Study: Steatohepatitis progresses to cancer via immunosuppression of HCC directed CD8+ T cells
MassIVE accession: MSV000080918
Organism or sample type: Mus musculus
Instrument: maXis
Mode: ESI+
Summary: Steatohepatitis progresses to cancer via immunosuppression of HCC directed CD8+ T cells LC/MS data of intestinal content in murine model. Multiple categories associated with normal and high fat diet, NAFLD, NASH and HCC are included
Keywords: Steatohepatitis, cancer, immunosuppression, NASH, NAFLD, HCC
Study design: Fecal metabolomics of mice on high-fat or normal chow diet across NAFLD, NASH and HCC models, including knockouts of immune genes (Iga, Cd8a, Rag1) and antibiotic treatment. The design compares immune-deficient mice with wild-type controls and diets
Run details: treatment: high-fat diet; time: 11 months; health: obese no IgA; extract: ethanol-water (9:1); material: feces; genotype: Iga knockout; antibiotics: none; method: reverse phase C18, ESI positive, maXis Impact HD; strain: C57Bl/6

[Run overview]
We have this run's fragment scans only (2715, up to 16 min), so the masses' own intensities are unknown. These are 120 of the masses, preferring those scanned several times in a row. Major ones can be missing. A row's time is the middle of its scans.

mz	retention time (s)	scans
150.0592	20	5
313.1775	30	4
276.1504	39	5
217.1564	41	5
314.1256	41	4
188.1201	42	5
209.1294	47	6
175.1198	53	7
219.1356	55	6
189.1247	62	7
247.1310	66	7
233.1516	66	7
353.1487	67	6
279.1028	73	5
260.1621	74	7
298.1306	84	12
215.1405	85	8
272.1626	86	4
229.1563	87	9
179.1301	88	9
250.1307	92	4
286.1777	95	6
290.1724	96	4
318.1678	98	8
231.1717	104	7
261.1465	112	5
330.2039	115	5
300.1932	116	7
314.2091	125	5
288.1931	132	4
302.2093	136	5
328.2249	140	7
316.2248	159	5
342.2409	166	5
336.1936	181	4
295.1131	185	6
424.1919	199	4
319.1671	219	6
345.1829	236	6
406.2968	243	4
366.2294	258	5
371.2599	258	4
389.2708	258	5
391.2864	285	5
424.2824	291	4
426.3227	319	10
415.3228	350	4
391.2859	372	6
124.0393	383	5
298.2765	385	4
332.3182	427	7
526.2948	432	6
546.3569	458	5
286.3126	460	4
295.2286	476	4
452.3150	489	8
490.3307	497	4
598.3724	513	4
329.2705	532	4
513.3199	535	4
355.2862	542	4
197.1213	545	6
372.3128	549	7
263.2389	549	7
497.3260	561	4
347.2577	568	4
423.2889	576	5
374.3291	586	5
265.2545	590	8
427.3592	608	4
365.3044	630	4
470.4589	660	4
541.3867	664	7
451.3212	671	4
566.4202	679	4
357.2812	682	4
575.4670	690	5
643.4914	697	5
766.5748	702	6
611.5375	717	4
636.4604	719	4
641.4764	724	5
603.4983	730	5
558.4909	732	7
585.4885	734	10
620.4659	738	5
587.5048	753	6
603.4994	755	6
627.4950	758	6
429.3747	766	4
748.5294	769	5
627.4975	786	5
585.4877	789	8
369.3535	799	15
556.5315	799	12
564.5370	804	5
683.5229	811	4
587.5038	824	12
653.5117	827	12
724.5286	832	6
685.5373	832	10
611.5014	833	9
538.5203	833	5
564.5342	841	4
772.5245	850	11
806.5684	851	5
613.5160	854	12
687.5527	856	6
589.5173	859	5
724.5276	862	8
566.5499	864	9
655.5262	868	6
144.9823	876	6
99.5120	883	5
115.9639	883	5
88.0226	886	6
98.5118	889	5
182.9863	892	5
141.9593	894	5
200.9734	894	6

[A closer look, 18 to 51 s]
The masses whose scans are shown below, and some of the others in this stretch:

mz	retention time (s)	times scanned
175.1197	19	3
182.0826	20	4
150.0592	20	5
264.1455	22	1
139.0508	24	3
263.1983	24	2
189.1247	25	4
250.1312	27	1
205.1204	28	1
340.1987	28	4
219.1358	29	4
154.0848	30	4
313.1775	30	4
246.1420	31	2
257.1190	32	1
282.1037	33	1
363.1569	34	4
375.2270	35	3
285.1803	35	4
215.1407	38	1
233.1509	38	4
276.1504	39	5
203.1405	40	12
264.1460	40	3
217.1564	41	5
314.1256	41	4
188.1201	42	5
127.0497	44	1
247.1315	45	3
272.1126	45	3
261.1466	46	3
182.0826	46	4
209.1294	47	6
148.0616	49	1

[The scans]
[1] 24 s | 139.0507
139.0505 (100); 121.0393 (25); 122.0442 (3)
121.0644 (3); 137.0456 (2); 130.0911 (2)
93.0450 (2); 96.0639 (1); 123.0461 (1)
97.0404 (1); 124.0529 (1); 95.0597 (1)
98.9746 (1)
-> Likely formula C6H6N2O2 ([M+H]+, ion C6H7N2O2+). A better scan would help confirm this. Estimated probability 0.92.
Peak assignments:
93.0450: C5H5N2+ loss of CH2O2
97.0404: C4H5N2O+ loss of C2H2O
121.0393: C6H5N2O+ loss of H2O
Candidates for C6H6N2O2 [M+H]+, with the chance of each:
Urocanic acid, O=C(O)C=Cc1cnc[nH]1, p=0.32
something else, p=0.68

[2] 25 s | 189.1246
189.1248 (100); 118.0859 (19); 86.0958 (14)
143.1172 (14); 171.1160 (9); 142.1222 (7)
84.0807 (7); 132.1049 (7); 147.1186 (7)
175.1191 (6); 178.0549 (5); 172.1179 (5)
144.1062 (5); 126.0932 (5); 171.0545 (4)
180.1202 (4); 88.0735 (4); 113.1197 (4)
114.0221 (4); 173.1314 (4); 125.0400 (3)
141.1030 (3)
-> Likely formula C8H16N2O3 ([M+H]+, ion C8H17N2O3+).

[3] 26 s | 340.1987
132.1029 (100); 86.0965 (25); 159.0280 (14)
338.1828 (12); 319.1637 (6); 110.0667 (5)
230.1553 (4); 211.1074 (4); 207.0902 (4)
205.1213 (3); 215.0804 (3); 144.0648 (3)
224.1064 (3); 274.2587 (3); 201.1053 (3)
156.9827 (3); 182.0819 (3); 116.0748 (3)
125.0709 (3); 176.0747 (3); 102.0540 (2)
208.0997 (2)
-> By mass alone: 86.0965 C5H12N+. No formula scored well. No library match.

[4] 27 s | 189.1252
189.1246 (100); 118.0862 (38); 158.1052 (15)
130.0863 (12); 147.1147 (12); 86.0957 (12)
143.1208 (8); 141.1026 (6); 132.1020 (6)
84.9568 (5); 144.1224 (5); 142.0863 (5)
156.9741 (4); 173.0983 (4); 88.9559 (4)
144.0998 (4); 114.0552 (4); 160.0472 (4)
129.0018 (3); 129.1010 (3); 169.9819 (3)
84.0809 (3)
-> Likely formula C8H16N2O3 ([M+H]+, ion C8H17N2O3+). Estimated probability 0.80.
Peak assignments:
84.0809: C5H10N+ loss of C3H7NO3
86.0957: C5H12N+ loss of C3H5NO3
114.0552: C5H8NO2+ loss of C3H9NO
118.0862: C5H12NO2+ loss of C3H5NO
129.1010: C6H13N2O+ loss of C2H4O2
130.0863: C6H12NO2+ loss of C2H5NO
132.1020: C6H14NO2+ loss of C2H3NO
141.1026: C7H13N2O+ loss of CH4O2
142.0863: C7H12NO2+ loss of CH5NO
189.1246: C8H17N2O3+ precursor

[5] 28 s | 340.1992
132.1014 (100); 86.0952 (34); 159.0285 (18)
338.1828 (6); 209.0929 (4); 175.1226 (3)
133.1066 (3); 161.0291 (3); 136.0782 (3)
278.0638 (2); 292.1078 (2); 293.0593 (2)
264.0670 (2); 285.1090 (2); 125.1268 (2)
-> By mass alone: 86.0952 C5H12N+. No formula scored well. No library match.

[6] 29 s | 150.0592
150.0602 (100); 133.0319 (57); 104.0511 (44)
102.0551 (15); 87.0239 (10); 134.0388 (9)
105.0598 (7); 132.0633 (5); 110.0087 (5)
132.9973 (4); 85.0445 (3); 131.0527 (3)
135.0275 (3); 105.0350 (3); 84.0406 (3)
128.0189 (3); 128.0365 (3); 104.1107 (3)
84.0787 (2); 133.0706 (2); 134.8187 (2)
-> Losses from the precursor: NH3 to 133.0319, CH4S to 102.0551. By mass alone: 102.0551 C4H8NO2+. No formula scored well. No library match.

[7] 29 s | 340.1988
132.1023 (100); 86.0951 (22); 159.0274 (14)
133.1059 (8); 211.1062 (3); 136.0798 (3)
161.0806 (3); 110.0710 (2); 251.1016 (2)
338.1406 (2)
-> By mass alone: 86.0951 C5H12N+. Ranked ion formulas (unconfirmed): C14H30NO8+ 0.26. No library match.

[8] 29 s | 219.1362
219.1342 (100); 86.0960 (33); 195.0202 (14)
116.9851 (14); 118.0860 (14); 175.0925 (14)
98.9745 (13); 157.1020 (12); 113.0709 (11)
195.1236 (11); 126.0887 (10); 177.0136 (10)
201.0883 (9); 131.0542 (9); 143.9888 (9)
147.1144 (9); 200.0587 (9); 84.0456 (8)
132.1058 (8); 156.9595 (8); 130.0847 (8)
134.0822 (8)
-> The ion is C9H19N2O4+. A better scan would help confirm this.

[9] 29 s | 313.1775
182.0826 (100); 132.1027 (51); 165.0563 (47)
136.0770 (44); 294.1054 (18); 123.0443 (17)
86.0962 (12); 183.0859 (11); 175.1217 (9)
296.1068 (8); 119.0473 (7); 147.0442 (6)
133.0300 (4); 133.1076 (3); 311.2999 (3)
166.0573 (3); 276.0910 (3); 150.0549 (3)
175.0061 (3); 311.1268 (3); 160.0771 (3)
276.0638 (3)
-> By mass alone: 86.0962 C5H12N+. Ranked ion formulas (unconfirmed): C15H25N2O5+ 0.41. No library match.

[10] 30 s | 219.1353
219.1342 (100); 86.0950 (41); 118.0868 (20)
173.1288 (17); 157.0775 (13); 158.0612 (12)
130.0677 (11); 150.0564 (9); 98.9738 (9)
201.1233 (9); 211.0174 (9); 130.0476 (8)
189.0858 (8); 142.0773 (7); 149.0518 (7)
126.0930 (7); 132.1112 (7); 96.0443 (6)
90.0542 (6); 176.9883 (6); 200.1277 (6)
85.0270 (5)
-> Likely formula C9H18N2O4 ([M+H]+, ion C9H19N2O4+).

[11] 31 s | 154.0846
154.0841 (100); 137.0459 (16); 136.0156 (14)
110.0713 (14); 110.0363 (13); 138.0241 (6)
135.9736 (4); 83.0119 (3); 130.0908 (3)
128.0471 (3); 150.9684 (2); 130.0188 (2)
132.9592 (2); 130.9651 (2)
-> Ion formula probably C6H13NNaO2+. A better scan would help confirm this.

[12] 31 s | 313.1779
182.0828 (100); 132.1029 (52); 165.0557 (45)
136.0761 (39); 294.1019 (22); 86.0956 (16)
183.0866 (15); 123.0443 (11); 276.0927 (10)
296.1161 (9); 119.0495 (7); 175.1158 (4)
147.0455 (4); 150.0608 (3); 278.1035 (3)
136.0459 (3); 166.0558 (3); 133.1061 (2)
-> By mass alone: 86.0956 C5H12N+. Ranked ion formulas (unconfirmed): C15H25N2O5+ 0.27. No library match.

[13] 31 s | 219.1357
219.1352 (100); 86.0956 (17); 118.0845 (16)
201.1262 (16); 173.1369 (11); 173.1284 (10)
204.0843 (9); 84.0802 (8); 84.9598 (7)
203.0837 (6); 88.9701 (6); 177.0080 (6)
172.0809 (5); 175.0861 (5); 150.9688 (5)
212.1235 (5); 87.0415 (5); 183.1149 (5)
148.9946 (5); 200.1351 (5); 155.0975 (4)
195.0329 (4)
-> Ion formula probably C9H19N2O4+. A better scan would help confirm this.

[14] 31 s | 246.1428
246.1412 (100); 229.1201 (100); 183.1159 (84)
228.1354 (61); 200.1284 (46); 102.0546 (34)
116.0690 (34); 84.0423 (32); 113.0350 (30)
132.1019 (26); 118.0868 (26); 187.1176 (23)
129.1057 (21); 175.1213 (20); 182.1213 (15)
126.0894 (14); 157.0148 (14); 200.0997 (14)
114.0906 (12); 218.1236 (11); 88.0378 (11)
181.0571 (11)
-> Losses from the precursor: C2H6O to 200.0997. By mass alone: 118.0868 C5H12NO2+, 102.0546 C4H8NO2+, 88.0378 C3H6NO2+. No formula scored well. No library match.

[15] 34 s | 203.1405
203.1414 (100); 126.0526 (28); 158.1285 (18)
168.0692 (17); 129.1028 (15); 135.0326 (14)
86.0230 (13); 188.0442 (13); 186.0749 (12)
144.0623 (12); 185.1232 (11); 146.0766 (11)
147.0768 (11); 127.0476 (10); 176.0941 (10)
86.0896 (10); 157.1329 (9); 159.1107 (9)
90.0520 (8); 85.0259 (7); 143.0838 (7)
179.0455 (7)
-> Losses from the precursor: CH2O2 to 157.1329, C4H8 to 147.0768. No formula scored well. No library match.

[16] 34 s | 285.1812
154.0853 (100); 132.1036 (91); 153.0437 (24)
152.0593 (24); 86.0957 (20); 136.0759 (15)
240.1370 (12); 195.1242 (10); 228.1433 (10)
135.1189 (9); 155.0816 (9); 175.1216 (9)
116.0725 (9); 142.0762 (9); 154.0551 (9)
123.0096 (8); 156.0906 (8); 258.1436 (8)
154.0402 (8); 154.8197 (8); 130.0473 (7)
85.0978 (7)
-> Ion formula probably C12H26N2NaO4+. A better scan would help confirm this. Estimated probability 0.64.
Peak assignments:
86.0957: C5H12N+ loss of C7H14NNaO4
130.0473: C3H9NNaO3+ loss of C9H17NO
136.0759: C8H10NO+
155.0816: C7H11N2O2+

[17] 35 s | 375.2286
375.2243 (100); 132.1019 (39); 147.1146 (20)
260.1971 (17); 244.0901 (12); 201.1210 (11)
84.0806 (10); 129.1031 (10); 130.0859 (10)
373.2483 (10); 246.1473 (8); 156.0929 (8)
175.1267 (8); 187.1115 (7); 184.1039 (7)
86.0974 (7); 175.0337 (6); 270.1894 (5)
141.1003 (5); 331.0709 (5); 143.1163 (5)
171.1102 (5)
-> Ion formula probably C16H31N4O6+. A better scan would help confirm this. Estimated probability 0.51.
Peak assignments:
84.0806: C5H10N+
86.0974: C5H12N+
129.1031: C6H13N2O+
130.0859: C6H12NO2+
132.1019: C6H14NO2+
175.0337: C5H7N2O5+
187.1115: C13H15O+
260.1971: C12H26N3O3+ loss of C4H5NO3
375.2243: C16H31N4O6+ precursor
Candidates for C16H30N4O6 [M+H]+, with the chance of each:
aspartylisoleucyllysine, CCC(C)C(NC(=O)C(N)CC(=O)O)C(=O)NC(CCCCN)C(=O)O, p=0.09
aspartylleucyllysine, CC(C)CC(NC(=O)C(N)CC(=O)O)C(=O)NC(CCCCN)C(=O)O, p=0.03
something else, p=0.88

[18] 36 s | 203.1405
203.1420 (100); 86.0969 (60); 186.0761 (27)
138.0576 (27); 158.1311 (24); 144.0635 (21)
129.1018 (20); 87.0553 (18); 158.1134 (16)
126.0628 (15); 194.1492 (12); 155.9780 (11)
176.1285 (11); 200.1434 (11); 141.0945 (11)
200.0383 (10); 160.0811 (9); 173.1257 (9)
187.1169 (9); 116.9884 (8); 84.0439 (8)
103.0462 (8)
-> Losses from the precursor: HCN to 176.1285. By mass alone: 87.0553 C3H7N2O+, 86.0969 C5H12N+. No formula scored well. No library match.

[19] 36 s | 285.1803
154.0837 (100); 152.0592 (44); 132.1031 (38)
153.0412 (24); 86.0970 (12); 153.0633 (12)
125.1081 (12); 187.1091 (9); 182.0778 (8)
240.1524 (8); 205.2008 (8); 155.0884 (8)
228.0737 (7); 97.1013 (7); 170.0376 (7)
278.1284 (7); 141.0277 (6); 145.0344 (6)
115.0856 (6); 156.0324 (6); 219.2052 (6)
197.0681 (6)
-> Ion formula probably C14H25N2O4+. Estimated probability 0.66.
Peak assignments:
86.0970: C5H12N+ loss of C9H13NO4
97.1013: C7H13+ loss of C7H12N2O4
115.0856: C5H11N2O+ loss of C9H14O3
125.1081: C7H13N2+ loss of C7H12O4
132.1031: C6H14NO2+ loss of C8H11NO2
187.1091: C8H15N2O3+ loss of C6H10O

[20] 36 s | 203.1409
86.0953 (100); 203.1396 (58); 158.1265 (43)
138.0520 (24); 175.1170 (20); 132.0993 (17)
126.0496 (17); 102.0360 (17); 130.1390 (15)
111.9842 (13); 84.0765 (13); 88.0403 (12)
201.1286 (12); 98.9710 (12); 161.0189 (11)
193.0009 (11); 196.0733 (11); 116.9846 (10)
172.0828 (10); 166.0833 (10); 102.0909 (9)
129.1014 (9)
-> The ion is C9H19N2O3+. A better scan would help confirm this. Much of the strong signal is not assigned to this ion.

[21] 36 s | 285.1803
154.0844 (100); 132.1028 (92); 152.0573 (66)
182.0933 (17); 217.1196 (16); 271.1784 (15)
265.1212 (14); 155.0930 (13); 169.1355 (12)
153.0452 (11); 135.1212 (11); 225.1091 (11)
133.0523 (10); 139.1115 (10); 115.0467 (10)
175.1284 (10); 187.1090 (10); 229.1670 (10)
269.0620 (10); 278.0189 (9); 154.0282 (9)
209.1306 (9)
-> Ion formula probably C12H26N2NaO4+. A better scan would help confirm this. Estimated probability 0.76.
Peak assignments:
115.0467: C2H8N2NaO2+ loss of C10H18O2
132.1028: C6H14NO2+ loss of C6H12NNaO2
139.1115: C9H15O+
154.0844: C6H13NNaO2+ loss of C6H13NO2
225.1091: C10H18NaO4+ loss of C2H8N2

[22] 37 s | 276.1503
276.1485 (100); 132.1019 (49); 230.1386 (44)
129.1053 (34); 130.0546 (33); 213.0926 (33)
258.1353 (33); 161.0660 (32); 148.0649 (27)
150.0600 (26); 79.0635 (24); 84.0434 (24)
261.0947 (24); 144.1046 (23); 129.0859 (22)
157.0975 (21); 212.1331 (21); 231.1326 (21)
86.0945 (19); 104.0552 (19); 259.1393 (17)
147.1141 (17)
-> Losses from the precursor: CH2O2 + H2O to 212.1331. No formula scored well. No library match.

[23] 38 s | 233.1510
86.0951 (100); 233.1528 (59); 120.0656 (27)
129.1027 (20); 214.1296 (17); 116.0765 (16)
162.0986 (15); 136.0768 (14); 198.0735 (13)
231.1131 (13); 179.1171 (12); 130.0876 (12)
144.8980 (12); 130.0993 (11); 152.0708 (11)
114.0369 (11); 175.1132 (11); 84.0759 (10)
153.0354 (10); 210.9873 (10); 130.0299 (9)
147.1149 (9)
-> Losses from the precursor: 3 H2O to 179.1171. By mass alone: 130.0876 C6H12NO2+, 120.0656 C4H10NO3+, 86.0951 C5H12N+. Ranked ion formulas (unconfirmed): C10H21N2O4+ 0.37. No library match.

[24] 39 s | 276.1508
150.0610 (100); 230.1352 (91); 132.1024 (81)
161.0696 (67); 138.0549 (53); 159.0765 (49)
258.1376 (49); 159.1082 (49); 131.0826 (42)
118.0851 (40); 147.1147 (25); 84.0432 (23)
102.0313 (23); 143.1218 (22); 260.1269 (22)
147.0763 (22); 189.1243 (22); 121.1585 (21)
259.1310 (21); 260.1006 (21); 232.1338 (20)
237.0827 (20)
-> Losses from the precursor: H2O to 258.1376. By mass alone: 118.0851 C5H12NO2+. No formula scored well. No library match.

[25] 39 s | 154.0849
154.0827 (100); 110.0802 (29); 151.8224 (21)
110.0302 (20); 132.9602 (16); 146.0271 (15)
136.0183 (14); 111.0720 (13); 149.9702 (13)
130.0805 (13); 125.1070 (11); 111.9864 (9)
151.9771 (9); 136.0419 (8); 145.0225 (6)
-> Ion formula probably C6H13NNaO2+. A better scan would help confirm this.

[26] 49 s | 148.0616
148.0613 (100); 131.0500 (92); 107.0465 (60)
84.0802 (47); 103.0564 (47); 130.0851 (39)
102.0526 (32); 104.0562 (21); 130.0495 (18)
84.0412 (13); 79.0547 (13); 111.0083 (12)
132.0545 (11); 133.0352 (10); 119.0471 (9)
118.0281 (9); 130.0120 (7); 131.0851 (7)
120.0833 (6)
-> Ion formula probably C5H10NO4+. A better scan would help confirm this.

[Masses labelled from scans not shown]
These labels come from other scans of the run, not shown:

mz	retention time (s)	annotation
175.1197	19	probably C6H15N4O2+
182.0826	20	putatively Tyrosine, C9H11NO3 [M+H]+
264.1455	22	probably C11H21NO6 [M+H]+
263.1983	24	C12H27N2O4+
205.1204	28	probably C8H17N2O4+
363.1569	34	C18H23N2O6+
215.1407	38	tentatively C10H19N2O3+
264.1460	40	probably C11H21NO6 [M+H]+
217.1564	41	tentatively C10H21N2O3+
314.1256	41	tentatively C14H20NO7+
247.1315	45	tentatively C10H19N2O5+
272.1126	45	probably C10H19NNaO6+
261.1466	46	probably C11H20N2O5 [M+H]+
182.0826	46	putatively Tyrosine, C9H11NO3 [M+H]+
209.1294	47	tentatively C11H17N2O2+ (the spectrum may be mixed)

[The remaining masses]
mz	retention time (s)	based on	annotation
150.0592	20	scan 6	not assigned
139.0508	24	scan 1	probably C6H6N2O2 [M+H]+
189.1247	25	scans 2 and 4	probably C8H16N2O3 [M+H]+
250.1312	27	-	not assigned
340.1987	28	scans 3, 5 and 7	not assigned
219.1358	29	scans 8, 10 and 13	probably C9H18N2O4 [M+H]+
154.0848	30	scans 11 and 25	tentatively C6H13NNaO2+
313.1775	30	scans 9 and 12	not assigned
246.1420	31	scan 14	not assigned
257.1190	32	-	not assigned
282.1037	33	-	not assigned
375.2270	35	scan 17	tentatively C16H31N4O6+
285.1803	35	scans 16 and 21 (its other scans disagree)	tentatively C12H26N2NaO4+
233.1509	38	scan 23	not assigned
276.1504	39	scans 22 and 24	not assigned
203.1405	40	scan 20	probably C9H19N2O3+ (the spectrum may be mixed)
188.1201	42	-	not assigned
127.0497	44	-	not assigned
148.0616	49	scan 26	tentatively C5H10NO4+